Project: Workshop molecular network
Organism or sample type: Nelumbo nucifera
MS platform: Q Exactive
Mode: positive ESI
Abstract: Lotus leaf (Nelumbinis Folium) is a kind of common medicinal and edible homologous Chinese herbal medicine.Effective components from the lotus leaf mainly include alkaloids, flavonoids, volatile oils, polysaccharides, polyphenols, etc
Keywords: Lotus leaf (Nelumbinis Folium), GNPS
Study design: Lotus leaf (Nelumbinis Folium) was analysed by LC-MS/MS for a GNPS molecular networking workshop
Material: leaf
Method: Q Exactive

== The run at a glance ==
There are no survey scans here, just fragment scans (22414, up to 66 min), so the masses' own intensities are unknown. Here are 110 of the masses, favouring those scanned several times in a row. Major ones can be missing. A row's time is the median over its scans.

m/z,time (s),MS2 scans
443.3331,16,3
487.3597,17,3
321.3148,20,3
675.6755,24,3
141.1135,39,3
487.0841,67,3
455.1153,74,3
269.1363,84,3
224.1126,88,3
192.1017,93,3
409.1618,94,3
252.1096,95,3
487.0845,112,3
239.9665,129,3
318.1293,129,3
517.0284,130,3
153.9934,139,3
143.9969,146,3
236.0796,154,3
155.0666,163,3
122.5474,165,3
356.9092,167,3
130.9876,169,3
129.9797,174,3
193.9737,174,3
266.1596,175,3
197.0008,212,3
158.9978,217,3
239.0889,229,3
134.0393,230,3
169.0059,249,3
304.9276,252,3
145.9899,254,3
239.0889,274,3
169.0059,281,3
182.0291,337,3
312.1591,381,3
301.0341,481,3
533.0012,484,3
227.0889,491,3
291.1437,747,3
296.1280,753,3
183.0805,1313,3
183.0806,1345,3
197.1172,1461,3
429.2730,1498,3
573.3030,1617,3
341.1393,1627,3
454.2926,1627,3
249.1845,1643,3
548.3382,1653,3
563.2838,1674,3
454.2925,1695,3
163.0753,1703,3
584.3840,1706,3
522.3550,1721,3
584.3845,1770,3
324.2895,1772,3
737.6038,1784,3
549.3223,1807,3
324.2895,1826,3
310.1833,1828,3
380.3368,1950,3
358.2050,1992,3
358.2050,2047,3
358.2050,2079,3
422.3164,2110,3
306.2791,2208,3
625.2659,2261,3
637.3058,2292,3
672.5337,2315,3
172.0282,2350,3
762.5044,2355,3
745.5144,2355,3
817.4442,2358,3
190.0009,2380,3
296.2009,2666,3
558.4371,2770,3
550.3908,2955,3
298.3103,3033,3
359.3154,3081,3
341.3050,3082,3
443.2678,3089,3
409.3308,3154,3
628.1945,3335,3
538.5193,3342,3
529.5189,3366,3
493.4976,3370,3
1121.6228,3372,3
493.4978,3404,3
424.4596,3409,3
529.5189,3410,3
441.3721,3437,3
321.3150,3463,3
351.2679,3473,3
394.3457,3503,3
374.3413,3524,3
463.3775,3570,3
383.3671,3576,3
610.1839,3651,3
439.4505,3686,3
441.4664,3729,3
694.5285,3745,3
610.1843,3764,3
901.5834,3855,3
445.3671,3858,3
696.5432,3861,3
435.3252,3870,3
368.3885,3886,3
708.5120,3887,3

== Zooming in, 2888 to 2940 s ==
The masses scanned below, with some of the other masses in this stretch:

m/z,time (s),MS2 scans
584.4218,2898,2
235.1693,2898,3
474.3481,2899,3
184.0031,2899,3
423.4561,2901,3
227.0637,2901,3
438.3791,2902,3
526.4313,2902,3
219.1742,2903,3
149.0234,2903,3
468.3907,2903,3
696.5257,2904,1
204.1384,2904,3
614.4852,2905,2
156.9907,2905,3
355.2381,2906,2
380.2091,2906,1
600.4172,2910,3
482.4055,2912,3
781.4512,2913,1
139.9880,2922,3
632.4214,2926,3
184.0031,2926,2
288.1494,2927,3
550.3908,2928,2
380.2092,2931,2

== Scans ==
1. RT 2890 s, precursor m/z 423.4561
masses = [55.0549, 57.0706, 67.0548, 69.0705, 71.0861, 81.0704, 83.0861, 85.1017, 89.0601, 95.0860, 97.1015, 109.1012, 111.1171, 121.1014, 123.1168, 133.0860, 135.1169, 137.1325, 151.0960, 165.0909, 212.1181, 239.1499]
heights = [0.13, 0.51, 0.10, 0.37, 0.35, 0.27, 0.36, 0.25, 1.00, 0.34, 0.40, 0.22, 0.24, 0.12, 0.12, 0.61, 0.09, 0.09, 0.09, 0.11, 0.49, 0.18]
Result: C29H59O+; most likely C29H58O as [M+H]+. No structure assigned. (p = 0.75).
Peak assignments: 137.1325 C10H17+; 123.1168 C9H15+; 111.1171 C8H15+; 109.1012 C8H13+; 97.1015 C7H13+; 95.0860 C7H11+; 85.1017 C6H13+; 83.0861 C6H11+; 81.0704 C6H9+; 71.0861 C5H11+; 69.0705 C5H9+; 67.0548 C5H7+; 57.0706 C4H9+; 55.0549 C4H7+

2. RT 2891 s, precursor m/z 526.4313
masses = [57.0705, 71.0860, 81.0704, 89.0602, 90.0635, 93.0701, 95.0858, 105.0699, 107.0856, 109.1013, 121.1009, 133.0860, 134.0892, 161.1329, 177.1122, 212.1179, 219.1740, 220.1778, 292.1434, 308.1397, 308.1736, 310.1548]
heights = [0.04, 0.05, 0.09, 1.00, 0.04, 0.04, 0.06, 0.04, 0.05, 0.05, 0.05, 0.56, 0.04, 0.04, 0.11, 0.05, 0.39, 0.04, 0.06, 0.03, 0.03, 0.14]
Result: Best ion formula, uncertain: C27H60NO8+. The call may need more than this one scan. (p = 0.78).
Candidates for C27H56O8 [M+NH4]+, with the chance of each: CCCCCCCCCCCCCOCCOCCOCCOCCOCCOCCOCCO (0.13); CC(C)CCCCCCCCCCOCCOCCOCCOCCOCCOCCOCCO (0.10); other (0.77)
Peak assignments: 219.1740 C15H23O+; 121.1009 C9H13+; 109.1013 C8H13+; 107.0856 C8H11+; 95.0858 C7H11+; 93.0701 C7H9+; 81.0704 C6H9+; 71.0860 C5H11+; 57.0705 C4H9+

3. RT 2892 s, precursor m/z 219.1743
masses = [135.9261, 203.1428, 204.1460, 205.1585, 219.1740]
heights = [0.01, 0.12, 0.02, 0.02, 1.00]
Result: C15H23O+; most likely C15H22O as [M+H]+. No structure assigned. (p = 0.78).
Candidates for C15H22O [M+H]+, with the chance of each: 3,4,4a,8,8-pentamethyl-6,7-dihydro-5H-naphthalen-2-one, CC1=C(C)C2(C)CCCC(C)(C)C2=CC1=O (0.10); 2,2,3,4,5,6,7-heptamethyl-4H-1-benzofuran, CC1=C2OC(C)(C)C(C)=C2C(C)C(C)=C1C (0.05); other (0.85)
Peak assignments: 219.1740 C15H23O+ precursor; 205.1585 C14H21O+; 203.1428 C14H19O+

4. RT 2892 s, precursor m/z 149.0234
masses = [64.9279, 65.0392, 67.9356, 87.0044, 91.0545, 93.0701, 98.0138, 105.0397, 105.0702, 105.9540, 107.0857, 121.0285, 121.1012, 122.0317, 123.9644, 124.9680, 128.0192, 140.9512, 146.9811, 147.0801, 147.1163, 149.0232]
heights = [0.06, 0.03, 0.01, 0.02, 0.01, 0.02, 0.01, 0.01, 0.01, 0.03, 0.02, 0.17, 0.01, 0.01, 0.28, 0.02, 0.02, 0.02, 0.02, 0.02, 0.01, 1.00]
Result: Best ion formula, uncertain: C8H5O3+. May be an in-source fragment.

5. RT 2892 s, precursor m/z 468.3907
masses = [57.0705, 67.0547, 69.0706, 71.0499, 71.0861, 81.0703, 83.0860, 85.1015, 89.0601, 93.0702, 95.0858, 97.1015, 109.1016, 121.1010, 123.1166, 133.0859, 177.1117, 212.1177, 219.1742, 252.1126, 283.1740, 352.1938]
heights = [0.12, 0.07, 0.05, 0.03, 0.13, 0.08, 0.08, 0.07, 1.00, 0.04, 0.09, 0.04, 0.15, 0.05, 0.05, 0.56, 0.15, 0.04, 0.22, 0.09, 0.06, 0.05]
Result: C24H54NO7+; most likely C24H50O7 as [M+NH4]+. No structure assigned. (p = 0.74).
Candidates for C24H50O7 [M+NH4]+, with the chance of each: Hexaethylene glycol monododecyl ether, CCCCCCCCCCCCOCCOCCOCCOCCOCCOCCO (0.31); other (0.69)
Peak assignments: 219.1742 C15H23O+; 123.1166 C9H15+; 121.1010 C9H13+; 109.1016 C8H13+; 97.1015 C7H13+; 95.0858 C7H11+; 85.1015 C6H13+; 83.0860 C6H11+; 81.0703 C6H9+; 71.0861 C5H11+; 69.0706 C5H9+; 67.0547 C5H7+; 57.0705 C4H9+

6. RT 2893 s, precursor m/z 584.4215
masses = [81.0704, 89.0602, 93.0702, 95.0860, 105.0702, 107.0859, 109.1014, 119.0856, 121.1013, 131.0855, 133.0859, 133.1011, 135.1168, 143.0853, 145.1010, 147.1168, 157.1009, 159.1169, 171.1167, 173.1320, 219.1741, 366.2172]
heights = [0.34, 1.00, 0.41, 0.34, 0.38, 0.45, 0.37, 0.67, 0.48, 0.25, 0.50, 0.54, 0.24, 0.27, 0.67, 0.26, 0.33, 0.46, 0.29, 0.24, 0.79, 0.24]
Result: Small ions: 171.1167 C13H15+, 159.1169 C12H15+, 157.1009 C12H13+, 147.1168 C11H15+, 145.1010 C11H13+, 143.0853 C11H11+, 135.1168 C10H15+, 133.1011 C10H13+, 133.0859 C6H13O3+, 131.0855 C10H11+, 121.1013 C9H13+, 119.0856 C9H11+, 109.1014 C8H13+, 107.0859 C8H11+, 105.0702 C8H9+, 95.0860 C7H11+, 93.0702 C7H9+, 89.0602 C4H9O2+, 81.0704 C6H9+. Commonly read as 133.0859 (polyethylene glycol unit), 89.0602 (polyethylene glycol unit), though other structures fit.

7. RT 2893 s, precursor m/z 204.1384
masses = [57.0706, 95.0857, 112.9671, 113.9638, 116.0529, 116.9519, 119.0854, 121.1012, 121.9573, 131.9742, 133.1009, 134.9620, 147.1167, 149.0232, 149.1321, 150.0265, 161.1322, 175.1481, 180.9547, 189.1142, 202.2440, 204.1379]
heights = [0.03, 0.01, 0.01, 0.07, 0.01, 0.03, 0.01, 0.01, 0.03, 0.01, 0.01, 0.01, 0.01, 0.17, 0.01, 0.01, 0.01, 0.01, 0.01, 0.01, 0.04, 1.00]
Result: Best ion formula, uncertain: C13H18NO+.

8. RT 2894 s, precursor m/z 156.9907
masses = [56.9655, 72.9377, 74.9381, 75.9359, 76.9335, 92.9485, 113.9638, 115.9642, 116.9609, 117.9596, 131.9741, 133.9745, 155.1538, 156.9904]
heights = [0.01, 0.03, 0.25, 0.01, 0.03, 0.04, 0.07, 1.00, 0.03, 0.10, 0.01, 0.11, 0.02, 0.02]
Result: Reads as inorganic or metal-containing ion. (p = 0.80)

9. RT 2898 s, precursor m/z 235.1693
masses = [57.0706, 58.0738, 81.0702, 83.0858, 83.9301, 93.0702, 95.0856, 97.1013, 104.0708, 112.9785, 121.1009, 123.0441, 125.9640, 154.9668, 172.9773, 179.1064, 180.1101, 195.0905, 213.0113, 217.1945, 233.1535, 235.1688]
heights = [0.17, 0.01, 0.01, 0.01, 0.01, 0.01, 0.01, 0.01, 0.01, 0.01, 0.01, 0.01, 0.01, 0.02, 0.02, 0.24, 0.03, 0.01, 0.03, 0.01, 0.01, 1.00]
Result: Tentatively 3,5-Ditert-butyl-4-hydroxybenzaldehyde, CC(C)(C)c1cc(C=O)cc(C(C)(C)C)c1O or a related isomer (C15H22O2, [M+H]+). (p = 0.56).
Candidates for C15H22O2 [M+H]+, with the chance of each: 3,5-Ditert-butyl-4-hydroxybenzaldehyde, CC(C)(C)c1cc(C=O)cc(C(C)(C)C)c1O (0.42); 3,5-Di-tert-butylsalicylaldehyde, CC(C)(C)c1cc(C=O)c(O)c(C(C)(C)C)c1 (0.06); other (0.52)
Peak assignments: 235.1688 C15H23O2+ precursor; 179.1064 C11H15O2+; 95.0856 C7H11+; 57.0706 C4H9+

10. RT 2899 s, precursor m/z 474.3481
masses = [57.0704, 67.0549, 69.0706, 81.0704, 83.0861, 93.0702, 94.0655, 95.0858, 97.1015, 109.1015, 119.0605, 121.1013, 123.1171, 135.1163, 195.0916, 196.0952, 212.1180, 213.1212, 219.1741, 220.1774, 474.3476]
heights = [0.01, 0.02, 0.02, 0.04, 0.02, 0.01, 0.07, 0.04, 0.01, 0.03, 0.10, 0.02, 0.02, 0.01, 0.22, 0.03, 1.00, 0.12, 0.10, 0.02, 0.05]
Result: Small ions: 119.0605 C7H7N2+, 94.0655 C6H8N+.

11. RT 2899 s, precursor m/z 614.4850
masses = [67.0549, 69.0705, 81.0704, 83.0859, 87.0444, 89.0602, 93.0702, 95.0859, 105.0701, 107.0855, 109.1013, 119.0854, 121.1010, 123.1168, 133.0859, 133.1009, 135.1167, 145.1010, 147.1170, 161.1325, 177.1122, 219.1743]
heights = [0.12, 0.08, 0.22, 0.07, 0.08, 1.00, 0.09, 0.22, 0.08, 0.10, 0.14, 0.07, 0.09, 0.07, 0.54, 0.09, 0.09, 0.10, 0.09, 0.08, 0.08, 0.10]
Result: Small ions: 161.1325 C12H17+, 147.1170 C11H15+, 145.1010 C11H13+, 135.1167 C10H15+, 133.1009 C10H13+, 133.0859 C6H13O3+, 123.1168 C9H15+, 121.1010 C9H13+, 119.0854 C9H11+, 109.1013 C8H13+, 107.0855 C8H11+, 105.0701 C8H9+, 95.0859 C7H11+, 93.0702 C7H9+, 89.0602 C4H9O2+, 87.0444 C4H7O2+, 83.0859 C6H11+, 81.0704 C6H9+. Commonly read as 133.0859 (polyethylene glycol unit), 89.0602 (polyethylene glycol unit), though other structures fit.

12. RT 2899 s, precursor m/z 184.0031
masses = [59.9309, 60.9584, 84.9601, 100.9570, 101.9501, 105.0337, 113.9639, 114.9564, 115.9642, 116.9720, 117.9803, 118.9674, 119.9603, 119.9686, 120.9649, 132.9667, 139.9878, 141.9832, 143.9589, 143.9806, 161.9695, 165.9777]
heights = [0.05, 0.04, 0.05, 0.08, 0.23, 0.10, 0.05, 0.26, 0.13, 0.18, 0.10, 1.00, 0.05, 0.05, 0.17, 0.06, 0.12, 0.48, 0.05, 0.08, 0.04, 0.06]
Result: Reads as inorganic or metal-containing ion. (p = 0.80)

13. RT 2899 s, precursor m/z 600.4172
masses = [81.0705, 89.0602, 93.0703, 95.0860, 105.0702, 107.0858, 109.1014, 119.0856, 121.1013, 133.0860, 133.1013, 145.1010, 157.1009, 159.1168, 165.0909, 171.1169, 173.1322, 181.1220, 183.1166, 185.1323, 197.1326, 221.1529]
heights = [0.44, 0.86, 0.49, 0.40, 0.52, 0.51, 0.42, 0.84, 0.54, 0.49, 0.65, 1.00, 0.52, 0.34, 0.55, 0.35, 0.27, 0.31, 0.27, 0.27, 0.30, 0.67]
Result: Small ions: 173.1322 C13H17+, 171.1169 C13H15+, 159.1168 C12H15+, 145.1010 C11H13+, 133.1013 C10H13+, 133.0860 C6H13O3+, 121.1013 C9H13+, 119.0856 C9H11+, 109.1014 C8H13+, 107.0858 C8H11+, 105.0702 C8H9+, 95.0860 C7H11+, 93.0703 C7H9+, 89.0602 C4H9O2+. Commonly read as 133.0860 (polyethylene glycol unit), 89.0602 (polyethylene glycol unit), though other structures fit.

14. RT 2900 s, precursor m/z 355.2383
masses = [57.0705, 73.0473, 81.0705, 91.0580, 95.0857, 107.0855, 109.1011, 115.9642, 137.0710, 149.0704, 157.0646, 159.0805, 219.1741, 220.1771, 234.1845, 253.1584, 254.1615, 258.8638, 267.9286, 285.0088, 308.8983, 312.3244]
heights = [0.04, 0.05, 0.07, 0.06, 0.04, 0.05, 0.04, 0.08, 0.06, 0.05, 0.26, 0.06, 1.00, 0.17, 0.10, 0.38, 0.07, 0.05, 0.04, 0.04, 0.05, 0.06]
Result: Small ions: 157.0646 C11H9O+, 137.0710 C7H9N2O+. Ranked ion formulas (unconfirmed): C22H31N2O2+, score 0.34.

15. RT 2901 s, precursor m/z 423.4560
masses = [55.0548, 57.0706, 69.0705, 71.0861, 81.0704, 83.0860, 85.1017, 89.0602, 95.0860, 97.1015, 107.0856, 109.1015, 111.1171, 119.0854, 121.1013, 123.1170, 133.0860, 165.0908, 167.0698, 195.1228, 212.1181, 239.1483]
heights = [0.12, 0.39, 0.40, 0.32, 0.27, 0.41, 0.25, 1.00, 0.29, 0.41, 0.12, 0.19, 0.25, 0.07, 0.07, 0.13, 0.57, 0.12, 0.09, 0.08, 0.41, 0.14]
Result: C29H59O+; most likely C29H58O as [M+H]+. No structure assigned. (p = 0.75).
Peak assignments: 123.1170 C9H15+; 111.1171 C8H15+; 109.1015 C8H13+; 97.1015 C7H13+; 95.0860 C7H11+; 85.1017 C6H13+; 83.0860 C6H11+; 81.0704 C6H9+; 71.0861 C5H11+; 69.0705 C5H9+; 57.0706 C4H9+; 55.0548 C4H7+

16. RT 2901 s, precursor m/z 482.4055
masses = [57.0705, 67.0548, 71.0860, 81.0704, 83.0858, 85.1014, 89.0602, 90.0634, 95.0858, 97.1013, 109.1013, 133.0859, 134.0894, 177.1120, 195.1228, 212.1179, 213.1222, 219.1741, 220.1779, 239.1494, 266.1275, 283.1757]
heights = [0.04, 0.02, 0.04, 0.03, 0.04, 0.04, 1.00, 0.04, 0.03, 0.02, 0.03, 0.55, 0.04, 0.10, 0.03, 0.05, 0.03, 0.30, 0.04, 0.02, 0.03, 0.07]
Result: C25H56NO7+; most likely C25H52O7 as [M+NH4]+. No structure assigned. (p = 0.82).
Candidates for C25H52O7 [M+NH4]+, with the chance of each: CCCCCCCCCCCCCOCCOCCOCCOCCOCCOCCO (0.14); CCCCCCCCCCCC(C)OCCOCCOCCOCCOCCOCCO (in silico) (0.08); other (0.78)
Peak assignments: 283.1757 C12H27O7+; 219.1741 C15H23O+; 85.1014 C6H13+; 83.0858 C6H11+; 71.0860 C5H11+; 57.0705 C4H9+

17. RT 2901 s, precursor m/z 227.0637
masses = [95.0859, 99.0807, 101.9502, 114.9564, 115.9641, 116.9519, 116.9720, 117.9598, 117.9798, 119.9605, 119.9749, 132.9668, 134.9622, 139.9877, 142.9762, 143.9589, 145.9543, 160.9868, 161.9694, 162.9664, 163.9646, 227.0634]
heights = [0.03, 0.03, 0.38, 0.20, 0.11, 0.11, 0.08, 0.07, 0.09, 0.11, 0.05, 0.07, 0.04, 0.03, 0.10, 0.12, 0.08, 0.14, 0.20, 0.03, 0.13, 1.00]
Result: No annotation.

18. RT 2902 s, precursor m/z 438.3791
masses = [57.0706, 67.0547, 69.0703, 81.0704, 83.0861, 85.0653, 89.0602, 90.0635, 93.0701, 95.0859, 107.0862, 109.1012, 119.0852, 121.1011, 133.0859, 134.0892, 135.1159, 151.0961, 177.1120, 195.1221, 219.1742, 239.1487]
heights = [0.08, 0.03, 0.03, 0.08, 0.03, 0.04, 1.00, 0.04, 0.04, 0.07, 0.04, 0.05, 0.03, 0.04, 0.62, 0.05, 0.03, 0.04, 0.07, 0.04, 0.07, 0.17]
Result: C23H52NO6+; most likely C23H48O6 as [M+NH4]+. No structure assigned. (p = 0.85).
Candidates for C23H48O6 [M+NH4]+, with the chance of each: 2-[2-[2-[2-(2-tridecoxyethoxy)ethoxy]ethoxy]ethoxy]ethanol, CCCCCCCCCCCCCOCCOCCOCCOCCOCCO (0.10); CCCCCCCCCCCC(C)OCCOCCOCCOCCOCCO (in silico) (0.07); other (0.83)
Peak assignments: 239.1487 C10H23O6+; 219.1742 C15H23O+; 195.1221 C8H19O5+; 151.0961 C6H15O4+; 109.1012 C8H13+; 95.0859 C7H11+; 93.0701 C7H9+; 81.0704 C6H9+; 57.0706 C4H9+

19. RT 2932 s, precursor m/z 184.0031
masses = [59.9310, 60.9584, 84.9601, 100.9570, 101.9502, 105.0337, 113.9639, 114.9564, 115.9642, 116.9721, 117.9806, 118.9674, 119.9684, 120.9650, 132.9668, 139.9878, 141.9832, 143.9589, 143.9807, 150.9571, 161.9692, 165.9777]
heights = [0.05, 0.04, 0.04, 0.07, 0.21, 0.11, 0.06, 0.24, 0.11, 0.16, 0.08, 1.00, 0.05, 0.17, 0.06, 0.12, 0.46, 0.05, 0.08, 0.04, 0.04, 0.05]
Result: Reads as inorganic or metal-containing ion. (p = 0.80)

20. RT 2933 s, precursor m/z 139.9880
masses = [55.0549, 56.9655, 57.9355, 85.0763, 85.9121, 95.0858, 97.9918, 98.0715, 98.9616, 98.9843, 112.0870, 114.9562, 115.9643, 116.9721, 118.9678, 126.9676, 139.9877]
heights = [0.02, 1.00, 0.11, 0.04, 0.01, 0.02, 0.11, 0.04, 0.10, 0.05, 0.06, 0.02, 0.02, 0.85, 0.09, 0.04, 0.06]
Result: Reads as inorganic or metal-containing ion. (p = 0.80)

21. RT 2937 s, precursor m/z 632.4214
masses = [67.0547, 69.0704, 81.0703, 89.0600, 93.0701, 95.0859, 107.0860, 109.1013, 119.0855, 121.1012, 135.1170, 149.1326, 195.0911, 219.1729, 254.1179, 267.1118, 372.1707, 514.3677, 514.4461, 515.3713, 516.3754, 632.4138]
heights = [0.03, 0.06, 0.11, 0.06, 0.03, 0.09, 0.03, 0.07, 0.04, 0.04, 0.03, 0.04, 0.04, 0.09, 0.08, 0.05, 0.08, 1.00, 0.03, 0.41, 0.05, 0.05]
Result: Small ions: 109.1013 C8H13+, 95.0859 C7H11+, 89.0600 C4H9O2+, 81.0703 C6H9+.

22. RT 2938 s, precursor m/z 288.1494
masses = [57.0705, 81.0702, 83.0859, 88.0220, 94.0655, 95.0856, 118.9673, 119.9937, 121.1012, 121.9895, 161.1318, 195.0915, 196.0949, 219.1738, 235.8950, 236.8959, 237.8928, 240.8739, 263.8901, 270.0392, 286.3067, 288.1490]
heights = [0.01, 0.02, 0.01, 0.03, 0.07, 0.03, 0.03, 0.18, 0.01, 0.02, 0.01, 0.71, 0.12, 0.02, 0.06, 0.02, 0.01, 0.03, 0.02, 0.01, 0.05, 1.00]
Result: Tentatively Triphenylguanidine, c1ccc(N=C(Nc2ccccc2)Nc2ccccc2)cc1 or a related isomer (C19H17N3, [M+H]+). (p = 0.56).
Candidates for C19H17N3 [M+H]+, with the chance of each: Triphenylguanidine, c1ccc(N=C(Nc2ccccc2)Nc2ccccc2)cc1 (0.35); C.I. Basic Red 9, N=C1C=CC(=C(c2ccc(N)cc2)c2ccc(N)cc2)C=C1 (0.03); other (0.62)
Peak assignments: 288.1490 C19H18N3+ precursor; 195.0915 C13H11N2+; 94.0655 C6H8N+

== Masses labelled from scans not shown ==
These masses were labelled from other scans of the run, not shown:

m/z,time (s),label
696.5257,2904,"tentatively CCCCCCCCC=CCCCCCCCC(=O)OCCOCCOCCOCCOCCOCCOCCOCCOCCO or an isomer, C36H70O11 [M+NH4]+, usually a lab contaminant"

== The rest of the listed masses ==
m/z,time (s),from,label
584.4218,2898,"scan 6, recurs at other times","unlabelled (perhaps background, or a peak's tail)"
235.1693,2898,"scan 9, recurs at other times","tentatively 3,5-Ditert-butyl-4-hydroxybenzaldehyde or an isomer, C15H22O2 [M+H]+, usually a lab contaminant (perhaps background, or a peak's tail)"
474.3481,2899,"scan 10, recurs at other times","unlabelled (perhaps background, or a peak's tail)"
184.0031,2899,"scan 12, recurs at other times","probably an inorganic or metal-containing ion (perhaps background, or a peak's tail)"
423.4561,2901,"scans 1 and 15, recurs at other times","probably C29H58O [M+H]+ (perhaps background, or a peak's tail)"
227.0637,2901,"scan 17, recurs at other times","unlabelled (perhaps background, or a peak's tail)"
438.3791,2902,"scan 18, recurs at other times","probably C23H48O6 [M+NH4]+ (perhaps background, or a peak's tail)"
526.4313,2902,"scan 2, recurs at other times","tentatively C27H60NO8+ (perhaps background, or a peak's tail)"
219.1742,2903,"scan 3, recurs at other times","probably C15H22O [M+H]+ (perhaps background, or a peak's tail)"
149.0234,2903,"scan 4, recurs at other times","tentatively C8H5O3+ (perhaps background, or a peak's tail)"
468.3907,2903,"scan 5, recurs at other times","probably C24H50O7 [M+NH4]+ (perhaps background, or a peak's tail)"
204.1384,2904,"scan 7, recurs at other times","tentatively C13H18NO+ (perhaps background, or a peak's tail)"
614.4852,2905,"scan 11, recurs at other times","unlabelled (perhaps background, or a peak's tail)"
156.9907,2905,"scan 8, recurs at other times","probably an inorganic or metal-containing ion (perhaps background, or a peak's tail)"
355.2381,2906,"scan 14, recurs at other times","unlabelled (perhaps background, or a peak's tail)"
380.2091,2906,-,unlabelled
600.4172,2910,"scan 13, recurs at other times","unlabelled (perhaps background, or a peak's tail)"
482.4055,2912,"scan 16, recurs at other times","probably C25H52O7 [M+NH4]+ (perhaps background, or a peak's tail)"
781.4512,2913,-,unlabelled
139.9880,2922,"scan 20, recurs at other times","probably an inorganic or metal-containing ion (perhaps background, or a peak's tail)"
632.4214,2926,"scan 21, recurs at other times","unlabelled (perhaps background, or a peak's tail)"
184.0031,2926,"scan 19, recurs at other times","probably an inorganic or metal-containing ion (perhaps background, or a peak's tail)"
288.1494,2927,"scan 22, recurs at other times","tentatively Triphenylguanidine or an isomer, C19H17N3 [M+H]+, usually a lab contaminant (perhaps background, or a peak's tail)"
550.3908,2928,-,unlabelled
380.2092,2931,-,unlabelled